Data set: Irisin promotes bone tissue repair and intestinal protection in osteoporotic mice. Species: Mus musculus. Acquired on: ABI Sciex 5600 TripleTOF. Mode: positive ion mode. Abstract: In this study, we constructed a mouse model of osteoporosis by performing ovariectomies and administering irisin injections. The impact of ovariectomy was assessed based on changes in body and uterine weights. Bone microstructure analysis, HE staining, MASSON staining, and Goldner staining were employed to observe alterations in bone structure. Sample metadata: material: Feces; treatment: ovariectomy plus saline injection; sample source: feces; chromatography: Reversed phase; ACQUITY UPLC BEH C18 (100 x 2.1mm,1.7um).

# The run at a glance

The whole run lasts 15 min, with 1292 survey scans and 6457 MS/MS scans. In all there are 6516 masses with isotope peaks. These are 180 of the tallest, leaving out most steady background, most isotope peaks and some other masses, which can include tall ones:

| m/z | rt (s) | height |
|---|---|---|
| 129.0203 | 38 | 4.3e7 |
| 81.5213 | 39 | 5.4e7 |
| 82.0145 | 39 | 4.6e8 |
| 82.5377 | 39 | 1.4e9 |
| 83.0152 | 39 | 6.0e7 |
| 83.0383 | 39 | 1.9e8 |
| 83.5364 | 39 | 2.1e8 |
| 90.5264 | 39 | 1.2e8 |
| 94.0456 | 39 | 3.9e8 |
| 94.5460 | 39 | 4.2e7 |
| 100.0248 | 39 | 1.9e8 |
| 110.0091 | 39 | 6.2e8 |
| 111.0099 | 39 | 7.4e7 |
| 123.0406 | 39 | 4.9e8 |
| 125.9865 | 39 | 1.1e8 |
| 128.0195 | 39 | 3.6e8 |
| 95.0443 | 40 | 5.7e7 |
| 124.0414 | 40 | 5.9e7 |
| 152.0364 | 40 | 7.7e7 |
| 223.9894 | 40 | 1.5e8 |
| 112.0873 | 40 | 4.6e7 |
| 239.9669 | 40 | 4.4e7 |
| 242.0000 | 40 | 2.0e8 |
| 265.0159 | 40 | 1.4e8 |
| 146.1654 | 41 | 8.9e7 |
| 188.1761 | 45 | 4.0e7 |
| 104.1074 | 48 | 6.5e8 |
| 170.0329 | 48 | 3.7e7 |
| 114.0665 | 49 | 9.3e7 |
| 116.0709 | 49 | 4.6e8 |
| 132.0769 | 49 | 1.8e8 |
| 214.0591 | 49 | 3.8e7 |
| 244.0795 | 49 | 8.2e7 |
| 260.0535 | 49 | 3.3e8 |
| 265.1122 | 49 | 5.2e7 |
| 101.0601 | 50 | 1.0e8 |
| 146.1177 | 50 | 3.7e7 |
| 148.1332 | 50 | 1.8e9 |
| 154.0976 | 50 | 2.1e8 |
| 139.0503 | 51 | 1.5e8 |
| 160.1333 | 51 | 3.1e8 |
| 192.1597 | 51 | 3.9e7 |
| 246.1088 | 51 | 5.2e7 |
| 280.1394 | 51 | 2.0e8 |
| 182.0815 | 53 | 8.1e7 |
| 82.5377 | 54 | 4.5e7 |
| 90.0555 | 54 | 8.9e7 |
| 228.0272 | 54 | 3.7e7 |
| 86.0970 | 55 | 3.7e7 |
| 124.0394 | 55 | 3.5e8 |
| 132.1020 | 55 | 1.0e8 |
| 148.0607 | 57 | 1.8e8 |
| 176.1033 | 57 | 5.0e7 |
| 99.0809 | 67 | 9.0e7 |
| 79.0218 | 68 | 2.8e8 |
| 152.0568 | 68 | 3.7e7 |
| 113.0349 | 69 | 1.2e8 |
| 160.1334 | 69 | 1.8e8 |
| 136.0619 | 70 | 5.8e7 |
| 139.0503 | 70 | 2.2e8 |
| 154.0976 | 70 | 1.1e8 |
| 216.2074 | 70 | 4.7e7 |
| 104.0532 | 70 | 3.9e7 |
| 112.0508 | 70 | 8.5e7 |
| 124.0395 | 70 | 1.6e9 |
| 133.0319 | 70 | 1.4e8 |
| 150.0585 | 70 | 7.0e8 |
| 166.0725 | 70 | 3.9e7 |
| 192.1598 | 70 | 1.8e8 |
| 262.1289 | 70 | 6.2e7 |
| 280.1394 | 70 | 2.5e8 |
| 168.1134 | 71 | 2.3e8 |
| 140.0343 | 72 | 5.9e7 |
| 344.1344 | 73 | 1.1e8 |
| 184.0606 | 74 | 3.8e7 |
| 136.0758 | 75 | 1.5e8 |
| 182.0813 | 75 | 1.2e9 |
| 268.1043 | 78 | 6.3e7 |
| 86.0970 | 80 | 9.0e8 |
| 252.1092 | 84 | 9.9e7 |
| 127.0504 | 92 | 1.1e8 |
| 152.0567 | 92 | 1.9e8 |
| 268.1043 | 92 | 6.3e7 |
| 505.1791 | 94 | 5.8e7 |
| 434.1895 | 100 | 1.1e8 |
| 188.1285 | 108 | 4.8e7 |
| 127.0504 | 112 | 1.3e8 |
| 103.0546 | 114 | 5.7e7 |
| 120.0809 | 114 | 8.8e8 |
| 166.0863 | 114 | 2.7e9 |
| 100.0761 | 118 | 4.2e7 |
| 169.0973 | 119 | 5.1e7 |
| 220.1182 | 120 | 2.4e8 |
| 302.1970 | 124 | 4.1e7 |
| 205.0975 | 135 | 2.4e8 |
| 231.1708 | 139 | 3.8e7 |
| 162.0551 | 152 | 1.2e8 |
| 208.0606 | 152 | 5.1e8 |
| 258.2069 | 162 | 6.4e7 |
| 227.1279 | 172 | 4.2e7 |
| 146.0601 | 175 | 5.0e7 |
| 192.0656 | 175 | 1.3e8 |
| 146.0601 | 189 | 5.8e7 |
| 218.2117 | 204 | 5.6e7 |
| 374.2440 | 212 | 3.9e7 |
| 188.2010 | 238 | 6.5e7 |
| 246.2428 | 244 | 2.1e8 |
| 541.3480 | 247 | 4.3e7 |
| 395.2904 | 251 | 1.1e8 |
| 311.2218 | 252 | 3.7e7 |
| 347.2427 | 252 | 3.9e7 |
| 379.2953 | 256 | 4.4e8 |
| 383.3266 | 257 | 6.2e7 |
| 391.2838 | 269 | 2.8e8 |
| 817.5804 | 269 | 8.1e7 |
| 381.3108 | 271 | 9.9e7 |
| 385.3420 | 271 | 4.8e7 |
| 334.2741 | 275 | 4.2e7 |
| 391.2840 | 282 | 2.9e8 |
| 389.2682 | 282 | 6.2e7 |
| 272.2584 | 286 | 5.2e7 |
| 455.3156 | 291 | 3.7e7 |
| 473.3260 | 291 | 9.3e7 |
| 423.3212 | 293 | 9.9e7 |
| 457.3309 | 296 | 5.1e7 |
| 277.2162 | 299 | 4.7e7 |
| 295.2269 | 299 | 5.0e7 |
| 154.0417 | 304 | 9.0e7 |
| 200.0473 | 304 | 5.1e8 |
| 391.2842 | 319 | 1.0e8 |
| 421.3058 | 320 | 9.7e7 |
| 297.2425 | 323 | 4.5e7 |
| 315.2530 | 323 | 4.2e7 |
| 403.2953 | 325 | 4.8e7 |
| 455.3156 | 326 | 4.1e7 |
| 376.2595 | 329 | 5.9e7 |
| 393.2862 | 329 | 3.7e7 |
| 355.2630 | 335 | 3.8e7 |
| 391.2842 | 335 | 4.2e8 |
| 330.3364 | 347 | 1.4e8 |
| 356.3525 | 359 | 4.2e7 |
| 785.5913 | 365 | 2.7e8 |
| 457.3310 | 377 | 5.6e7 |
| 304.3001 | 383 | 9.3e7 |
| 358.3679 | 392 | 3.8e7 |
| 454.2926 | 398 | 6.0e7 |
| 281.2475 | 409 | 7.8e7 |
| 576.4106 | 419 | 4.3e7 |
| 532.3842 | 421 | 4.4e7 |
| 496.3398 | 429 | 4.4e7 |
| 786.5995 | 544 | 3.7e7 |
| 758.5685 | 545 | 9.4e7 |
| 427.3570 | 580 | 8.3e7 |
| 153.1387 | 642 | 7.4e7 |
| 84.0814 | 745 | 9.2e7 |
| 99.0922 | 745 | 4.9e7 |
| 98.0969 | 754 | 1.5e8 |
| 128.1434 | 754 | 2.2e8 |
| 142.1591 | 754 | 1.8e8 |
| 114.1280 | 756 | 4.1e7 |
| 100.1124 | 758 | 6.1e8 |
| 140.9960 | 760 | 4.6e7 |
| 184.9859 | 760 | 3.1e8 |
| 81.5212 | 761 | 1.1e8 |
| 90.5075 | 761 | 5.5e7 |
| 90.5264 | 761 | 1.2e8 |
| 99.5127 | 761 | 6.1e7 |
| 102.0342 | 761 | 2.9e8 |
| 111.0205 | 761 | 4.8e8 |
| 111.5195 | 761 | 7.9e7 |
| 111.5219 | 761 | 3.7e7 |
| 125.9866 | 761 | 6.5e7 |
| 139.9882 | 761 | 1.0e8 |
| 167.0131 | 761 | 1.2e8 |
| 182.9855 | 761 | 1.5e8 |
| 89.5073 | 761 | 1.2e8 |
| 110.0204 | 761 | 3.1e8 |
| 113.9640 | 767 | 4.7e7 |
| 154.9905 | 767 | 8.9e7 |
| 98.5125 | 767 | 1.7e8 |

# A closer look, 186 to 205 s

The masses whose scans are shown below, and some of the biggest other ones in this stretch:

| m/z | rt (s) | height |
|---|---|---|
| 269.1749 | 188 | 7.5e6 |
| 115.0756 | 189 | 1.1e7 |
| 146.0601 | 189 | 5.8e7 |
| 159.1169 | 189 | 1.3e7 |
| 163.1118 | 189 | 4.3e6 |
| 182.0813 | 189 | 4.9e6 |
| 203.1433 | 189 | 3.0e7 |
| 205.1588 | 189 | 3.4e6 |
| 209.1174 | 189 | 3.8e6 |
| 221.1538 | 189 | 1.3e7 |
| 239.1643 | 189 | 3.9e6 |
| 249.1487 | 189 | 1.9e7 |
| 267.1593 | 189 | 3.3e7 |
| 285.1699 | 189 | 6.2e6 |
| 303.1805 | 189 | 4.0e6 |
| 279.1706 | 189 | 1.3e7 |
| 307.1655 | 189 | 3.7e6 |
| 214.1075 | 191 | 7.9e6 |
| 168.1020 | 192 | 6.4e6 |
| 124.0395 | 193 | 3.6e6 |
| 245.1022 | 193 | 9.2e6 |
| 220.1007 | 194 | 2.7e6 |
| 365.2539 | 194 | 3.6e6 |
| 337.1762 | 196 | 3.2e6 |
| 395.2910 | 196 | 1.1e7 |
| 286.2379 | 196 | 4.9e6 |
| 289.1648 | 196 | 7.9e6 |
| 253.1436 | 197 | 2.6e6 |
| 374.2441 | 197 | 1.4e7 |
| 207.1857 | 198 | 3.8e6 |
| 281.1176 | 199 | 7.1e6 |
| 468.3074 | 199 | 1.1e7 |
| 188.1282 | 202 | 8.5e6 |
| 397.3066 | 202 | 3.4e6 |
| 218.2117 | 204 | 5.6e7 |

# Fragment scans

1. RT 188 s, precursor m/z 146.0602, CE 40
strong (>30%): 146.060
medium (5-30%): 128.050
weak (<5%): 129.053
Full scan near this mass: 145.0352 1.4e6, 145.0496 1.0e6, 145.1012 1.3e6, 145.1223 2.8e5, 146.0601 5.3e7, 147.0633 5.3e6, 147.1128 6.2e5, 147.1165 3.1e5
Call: Composition C9H8NO+; not identified further. This scan alone may not settle the call.
Peaks:
- 128.050 C9H6N+
- 146.060 precursor

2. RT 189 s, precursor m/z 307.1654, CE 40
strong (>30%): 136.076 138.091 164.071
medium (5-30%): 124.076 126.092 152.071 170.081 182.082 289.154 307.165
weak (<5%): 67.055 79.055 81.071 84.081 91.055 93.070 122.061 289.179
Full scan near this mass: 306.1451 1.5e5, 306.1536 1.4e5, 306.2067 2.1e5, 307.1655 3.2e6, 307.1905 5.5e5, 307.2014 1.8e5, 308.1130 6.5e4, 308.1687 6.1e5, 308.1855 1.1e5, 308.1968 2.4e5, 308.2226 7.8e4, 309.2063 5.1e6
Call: Ion formula probably C16H23N2O4+.
Peaks:
- 84.081 C5H10N+
- 124.076 C7H10NO+
- 126.092 C7H12NO+
- 136.076 C8H10NO+
- 138.091 C8H12NO+
- 152.071 C8H10NO2+
- 164.071 C9H10NO2+
- 170.081 C8H12NO3+
- 182.082 C9H12NO3+
- 307.165 precursor

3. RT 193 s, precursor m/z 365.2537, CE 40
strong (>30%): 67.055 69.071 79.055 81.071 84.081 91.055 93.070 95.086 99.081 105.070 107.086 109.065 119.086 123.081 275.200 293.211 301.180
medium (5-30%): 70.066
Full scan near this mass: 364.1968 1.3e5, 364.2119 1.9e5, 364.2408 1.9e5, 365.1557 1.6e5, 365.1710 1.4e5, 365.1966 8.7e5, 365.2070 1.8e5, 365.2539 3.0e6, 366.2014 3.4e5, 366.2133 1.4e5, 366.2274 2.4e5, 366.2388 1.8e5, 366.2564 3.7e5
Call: Small ions: 123.081 C8H11O+, 119.086 C9H11+, 109.065 C7H9O+, 107.086 C8H11+, 105.070 C8H9+, 99.081 C6H11O+, 95.086 C7H11+, 93.070 C7H9+, 91.055 C7H7+, 84.081 C5H10N+, 81.071 C6H9+, 79.055 C6H7+, 70.066 C4H8N+, 69.071 C5H9+, 67.055 C5H7+. No confident formula. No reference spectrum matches.

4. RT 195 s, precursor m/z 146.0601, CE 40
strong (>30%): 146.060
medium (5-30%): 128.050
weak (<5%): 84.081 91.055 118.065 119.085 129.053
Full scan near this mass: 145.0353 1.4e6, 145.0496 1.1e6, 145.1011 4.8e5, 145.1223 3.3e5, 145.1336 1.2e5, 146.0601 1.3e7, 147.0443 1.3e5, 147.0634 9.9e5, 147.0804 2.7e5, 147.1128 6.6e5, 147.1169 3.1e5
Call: Composition C9H8NO+; not identified further. Class: Isoquinolines and derivatives.
Peaks:
- 91.055 C7H7+
- 118.065 C8H8N+
- 128.050 C9H6N+
- 146.060 precursor

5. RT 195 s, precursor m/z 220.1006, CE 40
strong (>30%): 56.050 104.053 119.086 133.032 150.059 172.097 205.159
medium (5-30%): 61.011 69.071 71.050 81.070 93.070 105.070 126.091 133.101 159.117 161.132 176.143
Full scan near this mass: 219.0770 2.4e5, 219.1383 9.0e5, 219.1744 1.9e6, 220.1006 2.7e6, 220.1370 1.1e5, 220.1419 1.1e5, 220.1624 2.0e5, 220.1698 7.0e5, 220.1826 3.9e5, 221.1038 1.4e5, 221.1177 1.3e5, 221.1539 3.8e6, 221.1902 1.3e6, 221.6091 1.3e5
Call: Ion formula probably C9H18NO3S+. Class: Carboxylic acids and derivatives.
Peaks:
- 56.050 C3H6N+
- 61.011 C2H5S+
- 69.071 C5H9+
- 71.050 C4H7O+
- 81.070 C6H9+
- 93.070 C7H9+
- 104.053 C4H10NS+
- 105.070 C8H9+
- 119.086 C9H11+
- 126.091 C7H12NO+
- 133.032 C5H9O2S+
- 150.059 C5H12NO2S+
- 172.097 C8H14NO3+
Structure candidates for C9H17NO3S [M+H]+, most likely first:
- Met-C4:0, CCCC(=O)NC(CCSC)C(=O)O, p=0.16
- 2-(2-methylpropanoylamino)-4-methylsulfanylbutanoic acid, CSCCC(NC(=O)C(C)C)C(=O)O (in silico), p=0.06
- something else, p=0.78

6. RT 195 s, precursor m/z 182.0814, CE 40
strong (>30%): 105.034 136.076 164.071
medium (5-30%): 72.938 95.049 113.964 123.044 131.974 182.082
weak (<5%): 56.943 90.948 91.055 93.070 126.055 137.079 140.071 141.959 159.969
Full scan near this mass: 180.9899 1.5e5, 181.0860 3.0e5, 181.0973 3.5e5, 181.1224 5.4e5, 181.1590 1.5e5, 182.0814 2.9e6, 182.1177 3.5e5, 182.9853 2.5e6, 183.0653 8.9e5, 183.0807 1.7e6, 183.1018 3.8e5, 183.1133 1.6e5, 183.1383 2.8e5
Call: Composition C9H12NO3+; not identified further.
Peaks:
- 91.055 C7H7+
- 95.049 C6H7O+
- 105.034 C7H5O+
- 123.044 C7H7O2+
- 126.055 C6H8NO2+
- 136.076 C8H10NO+
- 140.071 C7H10NO2+
- 164.071 C9H10NO2+
- 182.082 precursor

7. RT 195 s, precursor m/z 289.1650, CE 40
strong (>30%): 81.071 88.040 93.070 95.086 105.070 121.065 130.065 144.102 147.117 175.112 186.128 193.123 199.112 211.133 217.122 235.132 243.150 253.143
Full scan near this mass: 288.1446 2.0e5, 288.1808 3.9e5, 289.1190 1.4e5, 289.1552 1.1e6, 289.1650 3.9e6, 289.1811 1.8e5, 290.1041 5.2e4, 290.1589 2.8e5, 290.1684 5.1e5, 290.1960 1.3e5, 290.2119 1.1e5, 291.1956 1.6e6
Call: Small ions: 144.102 C7H14NO2+, 130.065 C9H8N+, 95.086 C7H11+, 93.070 C7H9+, 88.040 C3H6NO2+, 81.071 C6H9+. No confident formula. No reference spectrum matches.

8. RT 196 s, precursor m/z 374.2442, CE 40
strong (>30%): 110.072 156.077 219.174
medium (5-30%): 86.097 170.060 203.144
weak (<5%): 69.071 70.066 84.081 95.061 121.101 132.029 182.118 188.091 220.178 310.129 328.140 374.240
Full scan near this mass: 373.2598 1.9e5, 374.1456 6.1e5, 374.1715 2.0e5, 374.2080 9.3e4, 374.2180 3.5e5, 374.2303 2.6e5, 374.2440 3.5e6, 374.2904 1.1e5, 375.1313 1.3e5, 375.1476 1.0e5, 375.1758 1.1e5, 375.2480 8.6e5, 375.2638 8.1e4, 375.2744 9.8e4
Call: Likely formula C21H31N3O3 ([M+H]+, ion C21H32N3O3+).
Peaks:
- 86.097 C5H12N+
- 110.072 C5H8N3+
- 156.077 C6H10N3O2+
- 170.060 C11H8NO+
- 203.144 C14H19O+
- 219.174 C15H23O+
Structure candidates for C21H31N3O3 [M+H]+, most likely first:
- CC(C)(C)c1cc(CNC(Cc2cnc[nH]2)C(=O)O)cc(C(C)(C)C)c1O (in silico), p=0.20
- something else, p=0.80

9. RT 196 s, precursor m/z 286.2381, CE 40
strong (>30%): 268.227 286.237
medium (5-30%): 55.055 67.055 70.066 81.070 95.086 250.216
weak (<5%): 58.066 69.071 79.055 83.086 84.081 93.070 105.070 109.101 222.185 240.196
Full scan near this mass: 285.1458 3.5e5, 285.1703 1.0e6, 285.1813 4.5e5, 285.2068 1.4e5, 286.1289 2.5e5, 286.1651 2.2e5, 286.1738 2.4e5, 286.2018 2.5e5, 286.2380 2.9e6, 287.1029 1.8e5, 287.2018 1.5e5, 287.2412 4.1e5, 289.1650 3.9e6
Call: Small ions: 109.101 C8H13+, 95.086 C7H11+, 84.081 C5H10N+, 81.070 C6H9+, 70.066 C4H8N+, 69.071 C5H9+, 67.055 C5H7+, 58.066 C3H8N+, 55.055 C4H7+. No confident formula. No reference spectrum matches.

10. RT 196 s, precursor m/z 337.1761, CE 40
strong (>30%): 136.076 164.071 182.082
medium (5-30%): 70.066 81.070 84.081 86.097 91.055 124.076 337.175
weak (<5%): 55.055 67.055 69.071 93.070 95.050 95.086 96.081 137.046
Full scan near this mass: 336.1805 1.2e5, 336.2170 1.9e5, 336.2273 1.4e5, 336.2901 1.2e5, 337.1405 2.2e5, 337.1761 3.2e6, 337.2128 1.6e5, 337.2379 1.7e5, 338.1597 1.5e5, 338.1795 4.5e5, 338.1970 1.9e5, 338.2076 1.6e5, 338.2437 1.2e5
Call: Composition C17H25N2O5+; not identified further. This ion alone may not settle the call.
Peaks:
- 70.066 C4H8N+
- 81.070 C6H9+
- 84.081 C5H10N+
- 86.097 C5H12N+
- 91.055 C7H7+
- 96.081 C6H10N+
- 124.076 C7H10NO+
- 136.076 C8H10NO+
- 164.071 C9H10NO2+
- 182.082 C9H12NO3+
- 337.175 precursor

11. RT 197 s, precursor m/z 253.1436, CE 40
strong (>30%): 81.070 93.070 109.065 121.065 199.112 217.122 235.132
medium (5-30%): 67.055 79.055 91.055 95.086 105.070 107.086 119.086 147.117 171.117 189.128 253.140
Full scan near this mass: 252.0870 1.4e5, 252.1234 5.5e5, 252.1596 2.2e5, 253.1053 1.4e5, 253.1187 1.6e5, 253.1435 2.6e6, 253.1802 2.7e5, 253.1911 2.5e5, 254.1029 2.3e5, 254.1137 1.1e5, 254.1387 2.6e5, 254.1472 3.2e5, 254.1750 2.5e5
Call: Neutral losses: 2 H2O to 217.122, 3 H2O to 199.112, CH2O2 + H2O to 189.128, C6H10O4 to 107.086. Small ions: 121.065 C8H9O+, 119.086 C9H11+, 109.065 C7H9O+, 107.086 C8H11+, 105.070 C8H9+, 95.086 C7H11+, 93.070 C7H9+, 91.055 C7H7+, 81.070 C6H9+, 79.055 C6H7+, 67.055 C5H7+. No confident formula. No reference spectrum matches.

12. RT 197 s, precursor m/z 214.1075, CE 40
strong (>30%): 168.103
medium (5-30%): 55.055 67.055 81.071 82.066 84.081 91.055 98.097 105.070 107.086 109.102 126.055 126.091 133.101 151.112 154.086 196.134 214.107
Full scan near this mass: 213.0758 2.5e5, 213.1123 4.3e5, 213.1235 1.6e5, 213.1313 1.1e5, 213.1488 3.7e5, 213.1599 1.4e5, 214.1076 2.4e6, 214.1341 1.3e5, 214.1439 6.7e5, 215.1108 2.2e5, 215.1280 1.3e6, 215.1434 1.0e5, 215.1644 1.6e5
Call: Likely formula C10H15NO4 ([M+H]+, ion C10H16NO4+). Class: Carboxylic acids and derivatives.
Peaks:
- 55.055 C4H7+
- 67.055 C5H7+
- 81.071 C6H9+
- 82.066 C5H8N+
- 84.081 C5H10N+
- 91.055 C7H7+
- 98.097 C6H12N+
- 105.070 C8H9+
- 107.086 C8H11+
- 109.102 C8H13+
- 126.055 C6H8NO2+
- 126.091 C7H12NO+
- 154.086 C8H12NO2+
- 168.103 C9H14NO2+
- 214.107 precursor
Structure candidates for C10H15NO4 [M+H]+, most likely first:
- kainic acid, C=C(C)C1CNC(C(=O)O)C1CC(=O)O, p=0.04
- CC1(C)OC(=O)CC2C(C(=O)O)NCC21, p=0.04
- CC(=O)C=CC(=O)NC(C(=O)O)C(C)C (in silico), p=0.04
- something else, p=0.88

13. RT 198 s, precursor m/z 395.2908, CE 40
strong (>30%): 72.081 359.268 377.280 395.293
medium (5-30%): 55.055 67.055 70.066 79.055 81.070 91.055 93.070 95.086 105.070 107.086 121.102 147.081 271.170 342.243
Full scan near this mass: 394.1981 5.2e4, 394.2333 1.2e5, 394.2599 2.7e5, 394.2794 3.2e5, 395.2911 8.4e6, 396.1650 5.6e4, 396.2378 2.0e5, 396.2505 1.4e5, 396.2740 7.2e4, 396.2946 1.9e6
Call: Ion formula probably C22H39N2O4+. This ion alone may not settle the call.
Peaks:
- 55.055 C4H7+
- 67.055 C5H7+
- 70.066 C4H8N+
- 72.081 C4H10N+
- 79.055 C6H7+
- 81.070 C6H9+
- 91.055 C7H7+
- 93.070 C7H9+
- 95.086 C7H11+
- 105.070 C8H9+
- 107.086 C8H11+
- 121.102 C9H13+
- 147.081 C10H11O+
- 342.243 C22H32NO2+
- 395.293 precursor

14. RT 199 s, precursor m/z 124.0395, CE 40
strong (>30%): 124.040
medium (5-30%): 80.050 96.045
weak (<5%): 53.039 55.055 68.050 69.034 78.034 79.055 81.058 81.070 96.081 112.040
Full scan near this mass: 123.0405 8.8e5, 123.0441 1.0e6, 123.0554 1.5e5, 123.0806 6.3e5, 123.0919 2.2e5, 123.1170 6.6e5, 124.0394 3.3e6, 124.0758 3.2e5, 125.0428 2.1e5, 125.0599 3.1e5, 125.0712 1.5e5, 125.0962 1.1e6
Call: nicotinic acid, C6H5NO2, [M+H]+, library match (level 2). SMILES O=C(O)c1cccnc1 The spectrum does not separate it from Isonicotinic acid (O=C(O)c1ccncc1). Belongs to Organoheterocyclic compounds > Pyridines and derivatives.
Peaks:
- 53.039 C4H5+
- 68.050 C4H6N+
- 78.034 C5H4N+
- 80.050 C5H6N+
- 96.045 C5H6NO+
- 124.040 precursor

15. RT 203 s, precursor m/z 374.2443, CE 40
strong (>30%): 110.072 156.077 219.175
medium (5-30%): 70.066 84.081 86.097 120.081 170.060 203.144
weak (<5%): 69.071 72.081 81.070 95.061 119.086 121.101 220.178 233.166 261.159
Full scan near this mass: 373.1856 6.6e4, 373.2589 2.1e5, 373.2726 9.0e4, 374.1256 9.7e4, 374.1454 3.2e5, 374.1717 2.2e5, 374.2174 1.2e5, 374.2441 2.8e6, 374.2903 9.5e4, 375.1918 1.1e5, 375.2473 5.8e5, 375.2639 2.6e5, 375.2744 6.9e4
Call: Likely formula C21H31N3O3 ([M+H]+, ion C21H32N3O3+). Class: Carboxylic acids and derivatives.
Peaks:
- 70.066 C4H8N+
- 84.081 C5H10N+
- 86.097 C5H12N+
- 110.072 C5H8N3+
- 120.081 C8H10N+
- 156.077 C6H10N3O2+
- 170.060 C11H8NO+
- 203.144 C14H19O+
- 219.175 C15H23O+
- 233.166 C14H21N2O+
Structure candidates for C21H31N3O3 [M+H]+, most likely first:
- CC(C)(C)c1cc(CNC(Cc2cnc[nH]2)C(=O)O)cc(C(C)(C)C)c1O (in silico), p=0.20
- something else, p=0.80

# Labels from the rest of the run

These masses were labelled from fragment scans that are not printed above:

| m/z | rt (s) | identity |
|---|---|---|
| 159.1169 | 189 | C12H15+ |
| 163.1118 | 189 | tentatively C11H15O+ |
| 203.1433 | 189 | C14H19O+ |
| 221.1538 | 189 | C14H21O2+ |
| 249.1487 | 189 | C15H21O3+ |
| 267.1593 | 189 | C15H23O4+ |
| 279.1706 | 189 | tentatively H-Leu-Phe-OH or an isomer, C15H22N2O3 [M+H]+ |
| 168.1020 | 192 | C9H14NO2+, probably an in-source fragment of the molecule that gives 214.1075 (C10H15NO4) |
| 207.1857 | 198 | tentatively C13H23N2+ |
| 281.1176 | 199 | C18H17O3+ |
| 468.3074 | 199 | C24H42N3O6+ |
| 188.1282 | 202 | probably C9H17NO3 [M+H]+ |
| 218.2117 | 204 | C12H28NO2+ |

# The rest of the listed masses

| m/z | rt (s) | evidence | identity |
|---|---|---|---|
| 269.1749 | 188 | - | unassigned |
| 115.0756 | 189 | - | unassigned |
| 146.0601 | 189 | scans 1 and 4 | probably C9H8NO+ |
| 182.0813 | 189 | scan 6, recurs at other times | C9H12NO3+ (perhaps background, or a peak's tail) |
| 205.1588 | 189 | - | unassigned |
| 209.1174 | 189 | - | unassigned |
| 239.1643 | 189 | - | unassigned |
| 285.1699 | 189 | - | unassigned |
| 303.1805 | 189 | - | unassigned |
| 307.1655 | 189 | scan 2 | tentatively C16H23N2O4+ |
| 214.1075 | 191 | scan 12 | probably C10H15NO4 [M+H]+ |
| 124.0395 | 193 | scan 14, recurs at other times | putatively nicotinic acid or an isomer, C6H5NO2 [M+H]+ (perhaps background, or a peak's tail) |
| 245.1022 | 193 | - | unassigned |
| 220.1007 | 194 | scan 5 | tentatively C9H18NO3S+ |
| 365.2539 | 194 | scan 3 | unassigned |
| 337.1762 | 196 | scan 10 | probably C17H25N2O5+ |
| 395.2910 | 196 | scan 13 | tentatively C22H39N2O4+ |
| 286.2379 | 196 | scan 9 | unassigned |
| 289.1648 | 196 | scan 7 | unassigned |
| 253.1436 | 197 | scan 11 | unassigned |
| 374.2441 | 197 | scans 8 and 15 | probably C21H31N3O3 [M+H]+ |
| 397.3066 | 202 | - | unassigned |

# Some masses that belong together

- At 191 s, 2 masses probably come from one molecule, C10H15NO4: 214.1075 [M+H]+ and 168.1020 fragment.